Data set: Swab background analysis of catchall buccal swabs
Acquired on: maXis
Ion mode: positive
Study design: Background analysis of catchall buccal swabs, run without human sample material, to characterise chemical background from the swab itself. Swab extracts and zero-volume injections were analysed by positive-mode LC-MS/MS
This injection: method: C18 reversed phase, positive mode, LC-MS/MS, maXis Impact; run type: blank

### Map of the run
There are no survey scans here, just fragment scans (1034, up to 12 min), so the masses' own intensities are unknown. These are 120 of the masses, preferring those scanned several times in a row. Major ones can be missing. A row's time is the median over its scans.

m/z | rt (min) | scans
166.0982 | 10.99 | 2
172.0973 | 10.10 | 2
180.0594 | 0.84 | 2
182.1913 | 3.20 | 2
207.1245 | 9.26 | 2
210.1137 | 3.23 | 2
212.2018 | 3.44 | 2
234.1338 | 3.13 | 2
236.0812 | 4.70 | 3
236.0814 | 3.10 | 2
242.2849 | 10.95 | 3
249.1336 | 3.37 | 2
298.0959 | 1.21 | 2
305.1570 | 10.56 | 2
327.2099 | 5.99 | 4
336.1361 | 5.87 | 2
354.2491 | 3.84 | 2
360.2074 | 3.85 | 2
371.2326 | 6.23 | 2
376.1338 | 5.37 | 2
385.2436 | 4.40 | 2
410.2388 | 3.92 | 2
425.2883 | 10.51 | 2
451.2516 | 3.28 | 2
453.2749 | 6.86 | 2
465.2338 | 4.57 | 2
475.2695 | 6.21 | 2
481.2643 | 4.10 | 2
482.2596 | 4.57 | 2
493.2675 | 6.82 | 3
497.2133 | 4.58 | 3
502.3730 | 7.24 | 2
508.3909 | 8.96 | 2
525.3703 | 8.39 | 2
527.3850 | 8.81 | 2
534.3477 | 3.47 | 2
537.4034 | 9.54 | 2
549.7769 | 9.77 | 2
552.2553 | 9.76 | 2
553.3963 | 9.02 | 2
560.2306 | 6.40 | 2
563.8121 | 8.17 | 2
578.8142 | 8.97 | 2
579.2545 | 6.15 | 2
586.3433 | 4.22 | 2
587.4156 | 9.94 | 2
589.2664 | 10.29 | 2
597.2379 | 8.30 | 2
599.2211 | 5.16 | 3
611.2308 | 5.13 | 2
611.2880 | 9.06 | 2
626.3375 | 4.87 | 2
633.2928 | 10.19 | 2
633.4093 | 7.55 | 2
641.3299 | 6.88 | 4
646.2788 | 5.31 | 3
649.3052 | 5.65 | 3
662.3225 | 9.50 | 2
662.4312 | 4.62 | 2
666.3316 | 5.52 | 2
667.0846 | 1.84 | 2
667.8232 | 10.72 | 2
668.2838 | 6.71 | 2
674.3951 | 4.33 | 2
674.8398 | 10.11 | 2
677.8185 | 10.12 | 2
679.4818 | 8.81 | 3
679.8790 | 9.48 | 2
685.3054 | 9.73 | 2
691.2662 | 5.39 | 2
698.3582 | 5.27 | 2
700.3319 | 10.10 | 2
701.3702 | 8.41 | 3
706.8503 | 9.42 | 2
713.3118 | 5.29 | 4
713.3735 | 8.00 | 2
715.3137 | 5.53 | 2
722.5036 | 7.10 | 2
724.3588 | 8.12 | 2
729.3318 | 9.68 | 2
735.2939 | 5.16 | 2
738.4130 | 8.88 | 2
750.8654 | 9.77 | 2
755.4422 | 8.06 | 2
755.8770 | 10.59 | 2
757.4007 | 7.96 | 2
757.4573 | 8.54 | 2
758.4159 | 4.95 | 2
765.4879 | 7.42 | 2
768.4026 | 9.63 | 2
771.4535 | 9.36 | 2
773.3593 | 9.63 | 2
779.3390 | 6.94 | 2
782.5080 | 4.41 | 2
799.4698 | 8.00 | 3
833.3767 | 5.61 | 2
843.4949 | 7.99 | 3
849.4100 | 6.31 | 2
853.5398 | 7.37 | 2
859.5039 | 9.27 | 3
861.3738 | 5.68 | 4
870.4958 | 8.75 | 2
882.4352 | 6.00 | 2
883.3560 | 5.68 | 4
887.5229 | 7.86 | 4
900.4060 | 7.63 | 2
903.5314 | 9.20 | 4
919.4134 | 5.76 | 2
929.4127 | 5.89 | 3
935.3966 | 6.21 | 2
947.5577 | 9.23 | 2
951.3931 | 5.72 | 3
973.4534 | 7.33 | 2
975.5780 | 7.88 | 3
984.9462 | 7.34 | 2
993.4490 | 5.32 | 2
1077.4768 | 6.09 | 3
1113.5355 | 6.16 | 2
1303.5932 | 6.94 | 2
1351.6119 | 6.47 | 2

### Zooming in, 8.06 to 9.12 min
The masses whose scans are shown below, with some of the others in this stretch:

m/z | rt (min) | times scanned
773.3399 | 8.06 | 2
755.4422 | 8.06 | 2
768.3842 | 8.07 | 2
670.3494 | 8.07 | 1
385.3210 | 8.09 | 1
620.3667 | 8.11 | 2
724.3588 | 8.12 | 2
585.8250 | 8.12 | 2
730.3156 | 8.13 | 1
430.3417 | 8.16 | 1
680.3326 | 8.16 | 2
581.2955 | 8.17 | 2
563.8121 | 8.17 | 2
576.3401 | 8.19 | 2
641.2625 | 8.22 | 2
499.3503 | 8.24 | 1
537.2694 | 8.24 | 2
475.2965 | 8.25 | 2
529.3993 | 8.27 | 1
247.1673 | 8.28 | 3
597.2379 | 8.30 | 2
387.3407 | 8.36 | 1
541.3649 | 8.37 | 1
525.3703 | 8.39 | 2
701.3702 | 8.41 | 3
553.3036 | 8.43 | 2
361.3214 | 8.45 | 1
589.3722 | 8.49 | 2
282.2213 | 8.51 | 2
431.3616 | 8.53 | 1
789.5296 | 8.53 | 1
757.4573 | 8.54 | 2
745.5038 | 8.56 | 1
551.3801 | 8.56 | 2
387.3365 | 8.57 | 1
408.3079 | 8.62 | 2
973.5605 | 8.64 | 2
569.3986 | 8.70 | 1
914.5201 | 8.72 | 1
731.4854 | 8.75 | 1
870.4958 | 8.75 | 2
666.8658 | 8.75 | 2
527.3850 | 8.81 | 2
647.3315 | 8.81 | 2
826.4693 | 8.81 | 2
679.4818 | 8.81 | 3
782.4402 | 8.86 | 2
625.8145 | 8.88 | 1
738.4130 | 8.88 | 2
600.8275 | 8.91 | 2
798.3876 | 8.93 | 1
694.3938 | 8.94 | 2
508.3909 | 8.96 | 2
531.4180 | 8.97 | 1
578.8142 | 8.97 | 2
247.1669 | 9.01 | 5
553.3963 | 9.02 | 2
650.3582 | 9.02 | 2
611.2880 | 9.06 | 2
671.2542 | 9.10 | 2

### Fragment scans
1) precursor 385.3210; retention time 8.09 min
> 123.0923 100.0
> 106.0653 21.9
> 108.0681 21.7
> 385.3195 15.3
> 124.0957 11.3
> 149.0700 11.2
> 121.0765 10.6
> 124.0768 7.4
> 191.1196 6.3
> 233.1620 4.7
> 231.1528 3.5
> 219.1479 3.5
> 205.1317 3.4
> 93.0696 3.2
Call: Likely formula C25H40N2O ([M+H]+, ion C25H41N2O+). Estimated probability 0.93.
Assigned peaks: 106.0653: C7H8N+; 121.0765: C7H9N2+; 123.0923: C7H11N2+; 124.0768: C7H10NO+; 149.0700: C8H9N2O+; 191.1196: C11H15N2O+ (C14H26 lost); 385.3195: C25H41N2O+ (precursor)

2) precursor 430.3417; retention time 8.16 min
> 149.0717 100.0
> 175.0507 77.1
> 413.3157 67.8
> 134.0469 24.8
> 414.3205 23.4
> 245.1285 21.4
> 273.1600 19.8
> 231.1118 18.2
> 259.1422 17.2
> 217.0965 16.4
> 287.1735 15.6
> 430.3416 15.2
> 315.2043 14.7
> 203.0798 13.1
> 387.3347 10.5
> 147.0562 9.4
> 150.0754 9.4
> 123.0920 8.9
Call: The ion is C26H44N3O2+. Estimated probability 0.99.
Assigned peaks: 123.0920: C7H11N2+; 147.0562: C8H7N2O+; 149.0717: C8H9N2O+; 175.0507: C9H7N2O2+; 203.0798: C11H11N2O2+; 217.0965: C12H13N2O2+; 231.1118: C13H15N2O2+ (C13H29N lost); 245.1285: C14H17N2O2+ (C12H27N lost); 259.1422: C15H19N2O2+ (C11H25N lost); 273.1600: C16H21N2O2+ (C10H23N lost); 287.1735: C17H23N2O2+ (C9H21N lost); 315.2043: C19H27N2O2+ (C7H17N lost); 387.3347: C25H43N2O+ (HNCO lost); 413.3157: C26H41N2O2+ (NH3 lost); 430.3416: C26H44N3O2+ (precursor)

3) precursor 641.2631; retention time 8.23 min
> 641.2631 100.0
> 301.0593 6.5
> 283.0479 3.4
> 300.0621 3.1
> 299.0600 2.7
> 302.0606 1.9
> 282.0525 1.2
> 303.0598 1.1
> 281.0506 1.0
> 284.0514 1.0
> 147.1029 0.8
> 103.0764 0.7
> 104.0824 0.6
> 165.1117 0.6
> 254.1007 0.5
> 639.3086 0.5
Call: Low-mass fragments fit 104.0824 C3H10N3O+. Tentative formulas, best first: C27H45O17+ 0.12. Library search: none.

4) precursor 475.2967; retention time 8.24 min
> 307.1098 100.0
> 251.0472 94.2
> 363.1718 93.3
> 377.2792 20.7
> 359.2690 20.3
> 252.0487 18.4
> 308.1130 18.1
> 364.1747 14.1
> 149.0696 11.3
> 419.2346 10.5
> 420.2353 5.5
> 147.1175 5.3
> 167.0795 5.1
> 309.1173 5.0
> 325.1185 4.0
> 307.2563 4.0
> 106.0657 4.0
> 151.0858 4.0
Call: [M+H]+ of C28H43O4P; best candidate, uncertain: bis(2,4-ditert-butylphenyl) hydrogen phosphate, CC(C)(C)c1ccc(OP(=O)(O)Oc2ccc(C(C)(C)C)cc2C(C)(C)C)c(C(C)(C)C)c1. Estimated probability 0.68. Likely class: Organic phosphoric acids and derivatives.
Assigned peaks: 147.1175: C11H15+; 307.1098: C16H20O4P+ (C12H24 lost); 359.2690: C20H40O3P+ (C8H4O lost); 363.1718: C20H28O4P+ (C8H16 lost); 419.2346: C24H36O4P+ (C4H8 lost)
Chance of each structure for C28H43O4P [M+H]+: bis(2,4-ditert-butylphenyl) hydrogen phosphate, CC(C)(C)c1ccc(OP(=O)(O)Oc2ccc(C(C)(C)C)cc2C(C)(C)C)c(C(C)(C)C)c1 (0.68); something else (0.32)

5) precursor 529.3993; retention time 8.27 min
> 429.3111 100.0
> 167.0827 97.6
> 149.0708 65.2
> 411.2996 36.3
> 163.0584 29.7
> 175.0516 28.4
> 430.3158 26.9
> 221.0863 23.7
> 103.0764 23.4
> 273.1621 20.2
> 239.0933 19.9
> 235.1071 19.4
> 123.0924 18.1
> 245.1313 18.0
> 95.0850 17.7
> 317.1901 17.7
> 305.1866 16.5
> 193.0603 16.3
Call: Low-mass fragments fit 123.0924 C7H11N2+. Tentative formulas, best first: C32H53N2O4+ 0.41. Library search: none.

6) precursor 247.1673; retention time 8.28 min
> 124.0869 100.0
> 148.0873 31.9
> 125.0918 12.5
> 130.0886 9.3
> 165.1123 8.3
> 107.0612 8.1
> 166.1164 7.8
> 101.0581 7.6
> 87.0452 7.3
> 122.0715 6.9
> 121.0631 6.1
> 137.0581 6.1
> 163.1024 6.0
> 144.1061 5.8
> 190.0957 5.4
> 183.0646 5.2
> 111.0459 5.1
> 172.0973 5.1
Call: Ion formula probably C16H23O2+. Estimated probability 0.54.
Assigned peaks: 87.0452: C4H7O2+ (C12H16 lost); 101.0581: C5H9O2+ (C11H14 lost); 111.0459: C6H7O2+ (C10H16 lost); 121.0631: C8H9O+ (C8H14O lost); 137.0581: C8H9O2+ (C8H14 lost)

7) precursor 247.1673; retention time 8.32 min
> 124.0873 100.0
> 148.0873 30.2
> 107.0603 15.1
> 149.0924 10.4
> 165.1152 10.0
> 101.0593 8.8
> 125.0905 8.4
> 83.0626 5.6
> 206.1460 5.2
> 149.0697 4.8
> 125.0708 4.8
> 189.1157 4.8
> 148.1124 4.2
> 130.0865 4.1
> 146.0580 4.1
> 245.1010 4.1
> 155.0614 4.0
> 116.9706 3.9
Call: Ion formula probably C12H19N6+. Estimated probability 0.74.
Assigned peaks: 107.0603: C6H7N2+ (C6H12N4 lost); 124.0873: C6H10N3+ (C6H9N3 lost); 148.0873: C8H10N3+ (C4H9N3 lost); 165.1152: C8H13N4+ (C4H6N2 lost); 189.1157: C10H13N4+ (C2H6N2 lost)

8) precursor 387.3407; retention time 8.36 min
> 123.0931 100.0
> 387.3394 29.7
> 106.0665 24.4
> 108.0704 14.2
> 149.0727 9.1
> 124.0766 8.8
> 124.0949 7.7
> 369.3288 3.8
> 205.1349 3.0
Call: Likely formula C25H42N2O ([M+H]+, ion C25H43N2O+). Estimated probability 0.96. Likely class: Benzene and substituted derivatives.
Assigned peaks: 106.0665: C7H8N+; 123.0931: C7H11N2+; 124.0766: C7H10NO+; 149.0727: C8H9N2O+; 387.3394: C25H43N2O+ (precursor)

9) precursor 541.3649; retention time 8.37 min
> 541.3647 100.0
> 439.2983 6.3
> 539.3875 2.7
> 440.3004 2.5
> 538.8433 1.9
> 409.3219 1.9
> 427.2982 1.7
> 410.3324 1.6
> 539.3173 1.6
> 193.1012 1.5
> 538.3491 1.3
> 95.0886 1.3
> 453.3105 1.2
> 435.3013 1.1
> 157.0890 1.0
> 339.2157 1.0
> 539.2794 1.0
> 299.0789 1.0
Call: Neutral losses: C5H8O4 to 409.3219. No formula scored well. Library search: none.

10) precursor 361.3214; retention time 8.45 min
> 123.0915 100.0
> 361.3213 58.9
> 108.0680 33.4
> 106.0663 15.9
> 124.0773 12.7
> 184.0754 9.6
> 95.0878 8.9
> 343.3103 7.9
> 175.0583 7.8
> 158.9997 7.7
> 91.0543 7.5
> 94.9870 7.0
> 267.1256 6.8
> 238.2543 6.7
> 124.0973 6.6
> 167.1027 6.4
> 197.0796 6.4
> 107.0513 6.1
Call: Ion formula probably C23H41N2O+. Estimated probability 0.83.
Assigned peaks: 91.0543: C7H7+; 106.0663: C7H8N+; 123.0915: C7H11N2+; 124.0773: C7H10NO+; 238.2543: C16H32N+ (C7H9NO lost); 343.3103: C23H39N2+ (H2O lost); 361.3213: C23H41N2O+ (precursor)

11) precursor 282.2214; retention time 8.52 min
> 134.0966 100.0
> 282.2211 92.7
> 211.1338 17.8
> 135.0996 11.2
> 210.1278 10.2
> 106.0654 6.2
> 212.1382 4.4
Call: [M+H]+ of C20H27N; best candidate, uncertain: N-phenyl-4-(2,4,4-trimethylpentan-2-yl)aniline, CC(C)(C)CC(C)(C)c1ccc(Nc2ccccc2)cc1. Estimated probability 0.58.
Assigned peaks: 106.0654: C7H8N+ (C13H20 lost); 134.0966: C9H12N+ (C11H16 lost); 210.1278: C15H16N+ (C5H12 lost); 282.2211: C20H28N+ (precursor)
Chance of each structure for C20H27N [M+H]+: N-phenyl-4-(2,4,4-trimethylpentan-2-yl)aniline, CC(C)(C)CC(C)(C)c1ccc(Nc2ccccc2)cc1 (0.58); DBDPA, CC(C)(C)c1ccc(Nc2ccc(C(C)(C)C)cc2)cc1 (0.10); 4-(2-methylheptan-2-yl)-N-phenylaniline, CCCCCC(C)(C)c1ccc(Nc2ccccc2)cc1 (0.06); something else (0.26)

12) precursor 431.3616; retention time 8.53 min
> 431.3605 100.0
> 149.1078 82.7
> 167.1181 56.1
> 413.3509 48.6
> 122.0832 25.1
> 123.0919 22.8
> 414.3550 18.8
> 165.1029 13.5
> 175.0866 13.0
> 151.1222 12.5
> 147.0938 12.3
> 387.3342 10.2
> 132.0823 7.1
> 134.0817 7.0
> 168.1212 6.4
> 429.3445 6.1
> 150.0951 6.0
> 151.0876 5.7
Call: Likely formula C27H46N2O2 ([M+H]+, ion C27H47N2O2+). Estimated probability 0.75.
Assigned peaks: 123.0919: C7H11N2+; 132.0823: C9H10N+; 149.1078: C9H13N2+; 151.0876: C8H11N2O+; 151.1222: C9H15N2+; 165.1029: C9H13N2O+; 167.1181: C9H15N2O+; 175.0866: C10H11N2O+; 387.3342: C25H43N2O+ (C2H4O lost); 413.3509: C27H45N2O+ (H2O lost); 431.3605: C27H47N2O2+ (precursor)

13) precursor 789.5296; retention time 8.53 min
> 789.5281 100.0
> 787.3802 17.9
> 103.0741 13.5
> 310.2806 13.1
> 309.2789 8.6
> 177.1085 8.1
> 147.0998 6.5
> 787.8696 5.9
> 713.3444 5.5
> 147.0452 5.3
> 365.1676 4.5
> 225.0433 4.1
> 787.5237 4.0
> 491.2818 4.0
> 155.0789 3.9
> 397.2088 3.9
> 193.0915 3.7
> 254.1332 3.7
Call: No formula scored well. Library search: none.

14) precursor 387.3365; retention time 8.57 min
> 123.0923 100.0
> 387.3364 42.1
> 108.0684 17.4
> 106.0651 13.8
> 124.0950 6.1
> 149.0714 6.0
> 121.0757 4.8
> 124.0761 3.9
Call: The ion is C25H43N2O+. Estimated probability 1.00. Likely class: Benzene and substituted derivatives.
Assigned peaks: 106.0651: C7H8N+; 121.0757: C7H9N2+; 123.0923: C7H11N2+; 149.0714: C8H9N2O+; 387.3364: C25H43N2O+ (precursor)

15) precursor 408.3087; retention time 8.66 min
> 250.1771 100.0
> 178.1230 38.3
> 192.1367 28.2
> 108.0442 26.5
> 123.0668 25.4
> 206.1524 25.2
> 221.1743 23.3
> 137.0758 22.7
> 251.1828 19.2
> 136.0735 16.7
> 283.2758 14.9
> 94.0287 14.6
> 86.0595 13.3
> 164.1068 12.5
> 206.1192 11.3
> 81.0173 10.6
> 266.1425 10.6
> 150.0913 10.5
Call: Low-mass fragments fit 86.0595 C4H8NO+. No formula scored well. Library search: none.

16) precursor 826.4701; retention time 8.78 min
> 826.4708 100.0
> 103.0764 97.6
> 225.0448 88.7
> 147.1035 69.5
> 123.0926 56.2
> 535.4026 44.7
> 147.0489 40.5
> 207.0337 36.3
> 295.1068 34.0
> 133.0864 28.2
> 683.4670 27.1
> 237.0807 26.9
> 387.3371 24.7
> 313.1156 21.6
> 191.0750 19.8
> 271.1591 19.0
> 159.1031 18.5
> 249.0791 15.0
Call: Low-mass fragments fit 123.0926 C7H11N2+. No formula scored well. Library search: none.

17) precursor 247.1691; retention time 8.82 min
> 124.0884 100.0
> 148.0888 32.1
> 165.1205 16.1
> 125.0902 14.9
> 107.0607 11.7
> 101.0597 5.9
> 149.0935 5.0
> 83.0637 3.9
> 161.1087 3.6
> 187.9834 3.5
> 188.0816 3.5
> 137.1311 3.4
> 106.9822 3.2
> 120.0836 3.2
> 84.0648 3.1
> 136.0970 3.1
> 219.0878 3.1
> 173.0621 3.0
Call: Ion formula probably C16H23O2+. Estimated probability 0.54.
Assigned peaks: 101.0597: C5H9O2+ (C11H14 lost)

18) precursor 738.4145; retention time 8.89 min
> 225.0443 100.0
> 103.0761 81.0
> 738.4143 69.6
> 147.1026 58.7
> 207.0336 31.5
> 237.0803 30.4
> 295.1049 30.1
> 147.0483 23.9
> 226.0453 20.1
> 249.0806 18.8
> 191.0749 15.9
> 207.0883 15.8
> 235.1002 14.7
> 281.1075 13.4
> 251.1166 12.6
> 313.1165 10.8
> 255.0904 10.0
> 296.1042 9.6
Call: No formula scored well. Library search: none.

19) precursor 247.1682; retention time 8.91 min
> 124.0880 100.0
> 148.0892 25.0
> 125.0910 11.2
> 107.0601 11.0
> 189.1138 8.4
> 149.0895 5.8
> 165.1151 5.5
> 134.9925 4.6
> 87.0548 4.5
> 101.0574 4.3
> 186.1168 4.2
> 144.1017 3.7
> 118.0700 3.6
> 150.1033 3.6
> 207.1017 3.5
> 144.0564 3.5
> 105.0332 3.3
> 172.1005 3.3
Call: Ion formula probably C12H19N6+. Estimated probability 0.74.
Assigned peaks: 107.0601: C6H7N2+ (C6H12N4 lost); 124.0880: C6H10N3+ (C6H9N3 lost); 165.1151: C8H13N4+ (C4H6N2 lost); 189.1138: C10H13N4+ (C2H6N2 lost)

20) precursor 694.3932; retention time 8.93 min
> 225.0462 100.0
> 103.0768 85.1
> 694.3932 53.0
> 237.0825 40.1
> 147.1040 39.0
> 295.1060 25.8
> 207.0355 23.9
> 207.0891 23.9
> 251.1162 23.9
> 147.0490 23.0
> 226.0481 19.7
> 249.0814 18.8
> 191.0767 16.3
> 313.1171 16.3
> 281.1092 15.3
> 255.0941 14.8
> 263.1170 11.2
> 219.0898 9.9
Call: No formula scored well. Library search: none.

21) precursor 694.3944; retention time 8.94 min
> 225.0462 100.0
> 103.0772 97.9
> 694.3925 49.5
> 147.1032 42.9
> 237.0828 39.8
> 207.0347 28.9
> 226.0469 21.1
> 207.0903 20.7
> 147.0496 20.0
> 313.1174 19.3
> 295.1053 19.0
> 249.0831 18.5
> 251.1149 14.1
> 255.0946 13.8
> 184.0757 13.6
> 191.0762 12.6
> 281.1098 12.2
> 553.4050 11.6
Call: Low-mass fragments fit 103.0772 C5H11O2+. No formula scored well. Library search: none.

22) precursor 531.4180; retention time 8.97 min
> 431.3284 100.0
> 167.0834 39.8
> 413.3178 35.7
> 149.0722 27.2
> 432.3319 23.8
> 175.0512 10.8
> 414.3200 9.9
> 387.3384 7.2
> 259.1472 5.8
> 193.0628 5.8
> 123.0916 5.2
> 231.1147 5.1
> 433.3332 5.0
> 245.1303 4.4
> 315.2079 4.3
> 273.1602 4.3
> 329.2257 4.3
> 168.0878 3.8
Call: Likely formula C32H54N2O4 ([M+H]+, ion C32H55N2O4+). Estimated probability 0.89.
Assigned peaks: 123.0916: C7H11N2+; 149.0722: C8H9N2O+; 167.0834: C8H11N2O2+; 175.0512: C9H7N2O2+; 273.1602: C16H21N2O2+; 315.2079: C19H27N2O2+; 329.2257: C20H29N2O2+; 387.3384: C25H43N2O+ (C7H12O3 lost)

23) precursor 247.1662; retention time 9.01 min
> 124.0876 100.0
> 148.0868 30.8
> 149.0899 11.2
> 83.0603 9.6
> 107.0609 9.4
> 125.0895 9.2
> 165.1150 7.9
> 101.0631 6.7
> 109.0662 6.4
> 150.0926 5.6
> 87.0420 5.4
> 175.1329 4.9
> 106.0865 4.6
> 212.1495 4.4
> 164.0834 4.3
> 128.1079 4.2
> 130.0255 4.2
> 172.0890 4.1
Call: Ion formula probably C16H23O2+. A better scan would help confirm this. Estimated probability 0.78.
Assigned peaks: 109.0662: C7H9O+ (C9H14O lost)

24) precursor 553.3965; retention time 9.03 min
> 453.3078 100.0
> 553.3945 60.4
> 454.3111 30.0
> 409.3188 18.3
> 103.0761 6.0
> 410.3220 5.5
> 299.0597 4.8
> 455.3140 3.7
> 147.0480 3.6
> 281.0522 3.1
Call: Appears at about the same time as scan 22, and the two masses fit one molecule, C32H54N2O4, as [M+H]+ there and [M+Na]+ here. That would make the ion C32H54N2NaO4+.
Assigned peaks: 103.0761: C5H11O2+; 453.3078: C26H42N2NaO3+ (C6H12O lost); 553.3945: C32H54N2NaO4+ (precursor)

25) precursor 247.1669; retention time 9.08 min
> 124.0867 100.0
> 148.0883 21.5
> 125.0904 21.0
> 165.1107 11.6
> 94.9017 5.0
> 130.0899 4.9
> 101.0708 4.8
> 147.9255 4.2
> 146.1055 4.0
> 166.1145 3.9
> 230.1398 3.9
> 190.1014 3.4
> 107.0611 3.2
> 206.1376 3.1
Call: Ion formula probably C16H23O2+. A better scan would help confirm this. Estimated probability 0.79.

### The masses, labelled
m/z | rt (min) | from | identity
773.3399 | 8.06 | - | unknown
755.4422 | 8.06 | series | probably a PEG-type polymer or detergent, one of a series with steps of C2H4O
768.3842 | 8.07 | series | probably a PEG-type polymer or detergent, one of a series with steps of C2H4O
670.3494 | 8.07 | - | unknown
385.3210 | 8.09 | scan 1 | probably C25H40N2O [M+H]+
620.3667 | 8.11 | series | probably a PEG-type polymer or detergent, one of a series with steps of C2H4O
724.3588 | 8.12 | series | probably a PEG-type polymer or detergent, one of a series with steps of C2H4O
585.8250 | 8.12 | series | probably a PEG-type polymer or detergent, one of a series with steps of C2H4O
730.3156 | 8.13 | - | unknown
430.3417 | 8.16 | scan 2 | C26H44N3O2+
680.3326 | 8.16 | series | probably a PEG-type polymer or detergent, one of a series with steps of C2H4O
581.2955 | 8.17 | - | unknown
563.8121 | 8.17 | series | probably a PEG-type polymer or detergent, one of a series with steps of C2H4O
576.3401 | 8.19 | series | probably a PEG-type polymer or detergent, one of a series with steps of C2H4O
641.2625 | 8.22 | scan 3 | unknown
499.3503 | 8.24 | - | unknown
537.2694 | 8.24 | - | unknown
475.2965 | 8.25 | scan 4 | tentatively bis(2,4-ditert-butylphenyl) hydrogen phosphate, C28H43O4P [M+H]+, usually a lab contaminant
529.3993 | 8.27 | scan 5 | unknown
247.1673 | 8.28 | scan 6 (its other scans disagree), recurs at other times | tentatively C16H23O2+ (perhaps background, or a peak's tail)
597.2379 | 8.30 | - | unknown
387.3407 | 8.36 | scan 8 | probably C25H42N2O [M+H]+
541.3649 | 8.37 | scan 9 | unknown
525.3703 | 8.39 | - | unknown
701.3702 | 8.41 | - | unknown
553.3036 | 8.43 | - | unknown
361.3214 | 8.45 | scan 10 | tentatively C23H41N2O+
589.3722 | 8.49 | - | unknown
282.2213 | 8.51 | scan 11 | tentatively N-phenyl-4-(2,4,4-trimethylpentan-2-yl)aniline, C20H27N [M+H]+, usually a lab contaminant
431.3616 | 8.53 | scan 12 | probably C27H46N2O2 [M+H]+
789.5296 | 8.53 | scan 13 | unknown
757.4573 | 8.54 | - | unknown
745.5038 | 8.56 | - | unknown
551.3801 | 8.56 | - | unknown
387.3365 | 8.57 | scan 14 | C25H43N2O+
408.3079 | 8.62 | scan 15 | unknown
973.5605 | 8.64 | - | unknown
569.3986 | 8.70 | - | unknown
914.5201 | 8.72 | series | probably a PEG-type polymer or detergent, one of a series with steps of C2H4O
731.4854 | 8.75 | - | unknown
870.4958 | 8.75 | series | probably a PEG-type polymer or detergent, one of a series with steps of C2H4O
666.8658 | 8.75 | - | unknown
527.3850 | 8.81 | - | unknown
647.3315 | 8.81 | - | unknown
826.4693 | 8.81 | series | probably a PEG-type polymer or detergent, one of a series with steps of C2H4O
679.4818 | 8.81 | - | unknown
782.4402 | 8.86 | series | probably a PEG-type polymer or detergent, one of a series with steps of C2H4O
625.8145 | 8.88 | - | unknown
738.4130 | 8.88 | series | probably a PEG-type polymer or detergent, one of a series with steps of C2H4O
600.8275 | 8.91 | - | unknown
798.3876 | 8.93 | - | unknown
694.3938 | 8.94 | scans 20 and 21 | unknown
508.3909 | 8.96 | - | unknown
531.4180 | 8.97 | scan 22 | probably C32H54N2O4 [M+H]+
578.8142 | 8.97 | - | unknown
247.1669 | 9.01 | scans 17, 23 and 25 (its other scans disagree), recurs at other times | tentatively C16H23O2+ (perhaps background, or a peak's tail)
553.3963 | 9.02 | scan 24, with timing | probably [M+Na]+ of the molecule that gives 531.4180 (C32H54N2O4)
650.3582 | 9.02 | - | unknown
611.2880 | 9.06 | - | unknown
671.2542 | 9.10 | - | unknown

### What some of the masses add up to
- At 8.97 min, 2 masses probably come from one molecule, C32H54N2O4: 531.4180 [M+H]+ and 553.3963 [M+Na]+.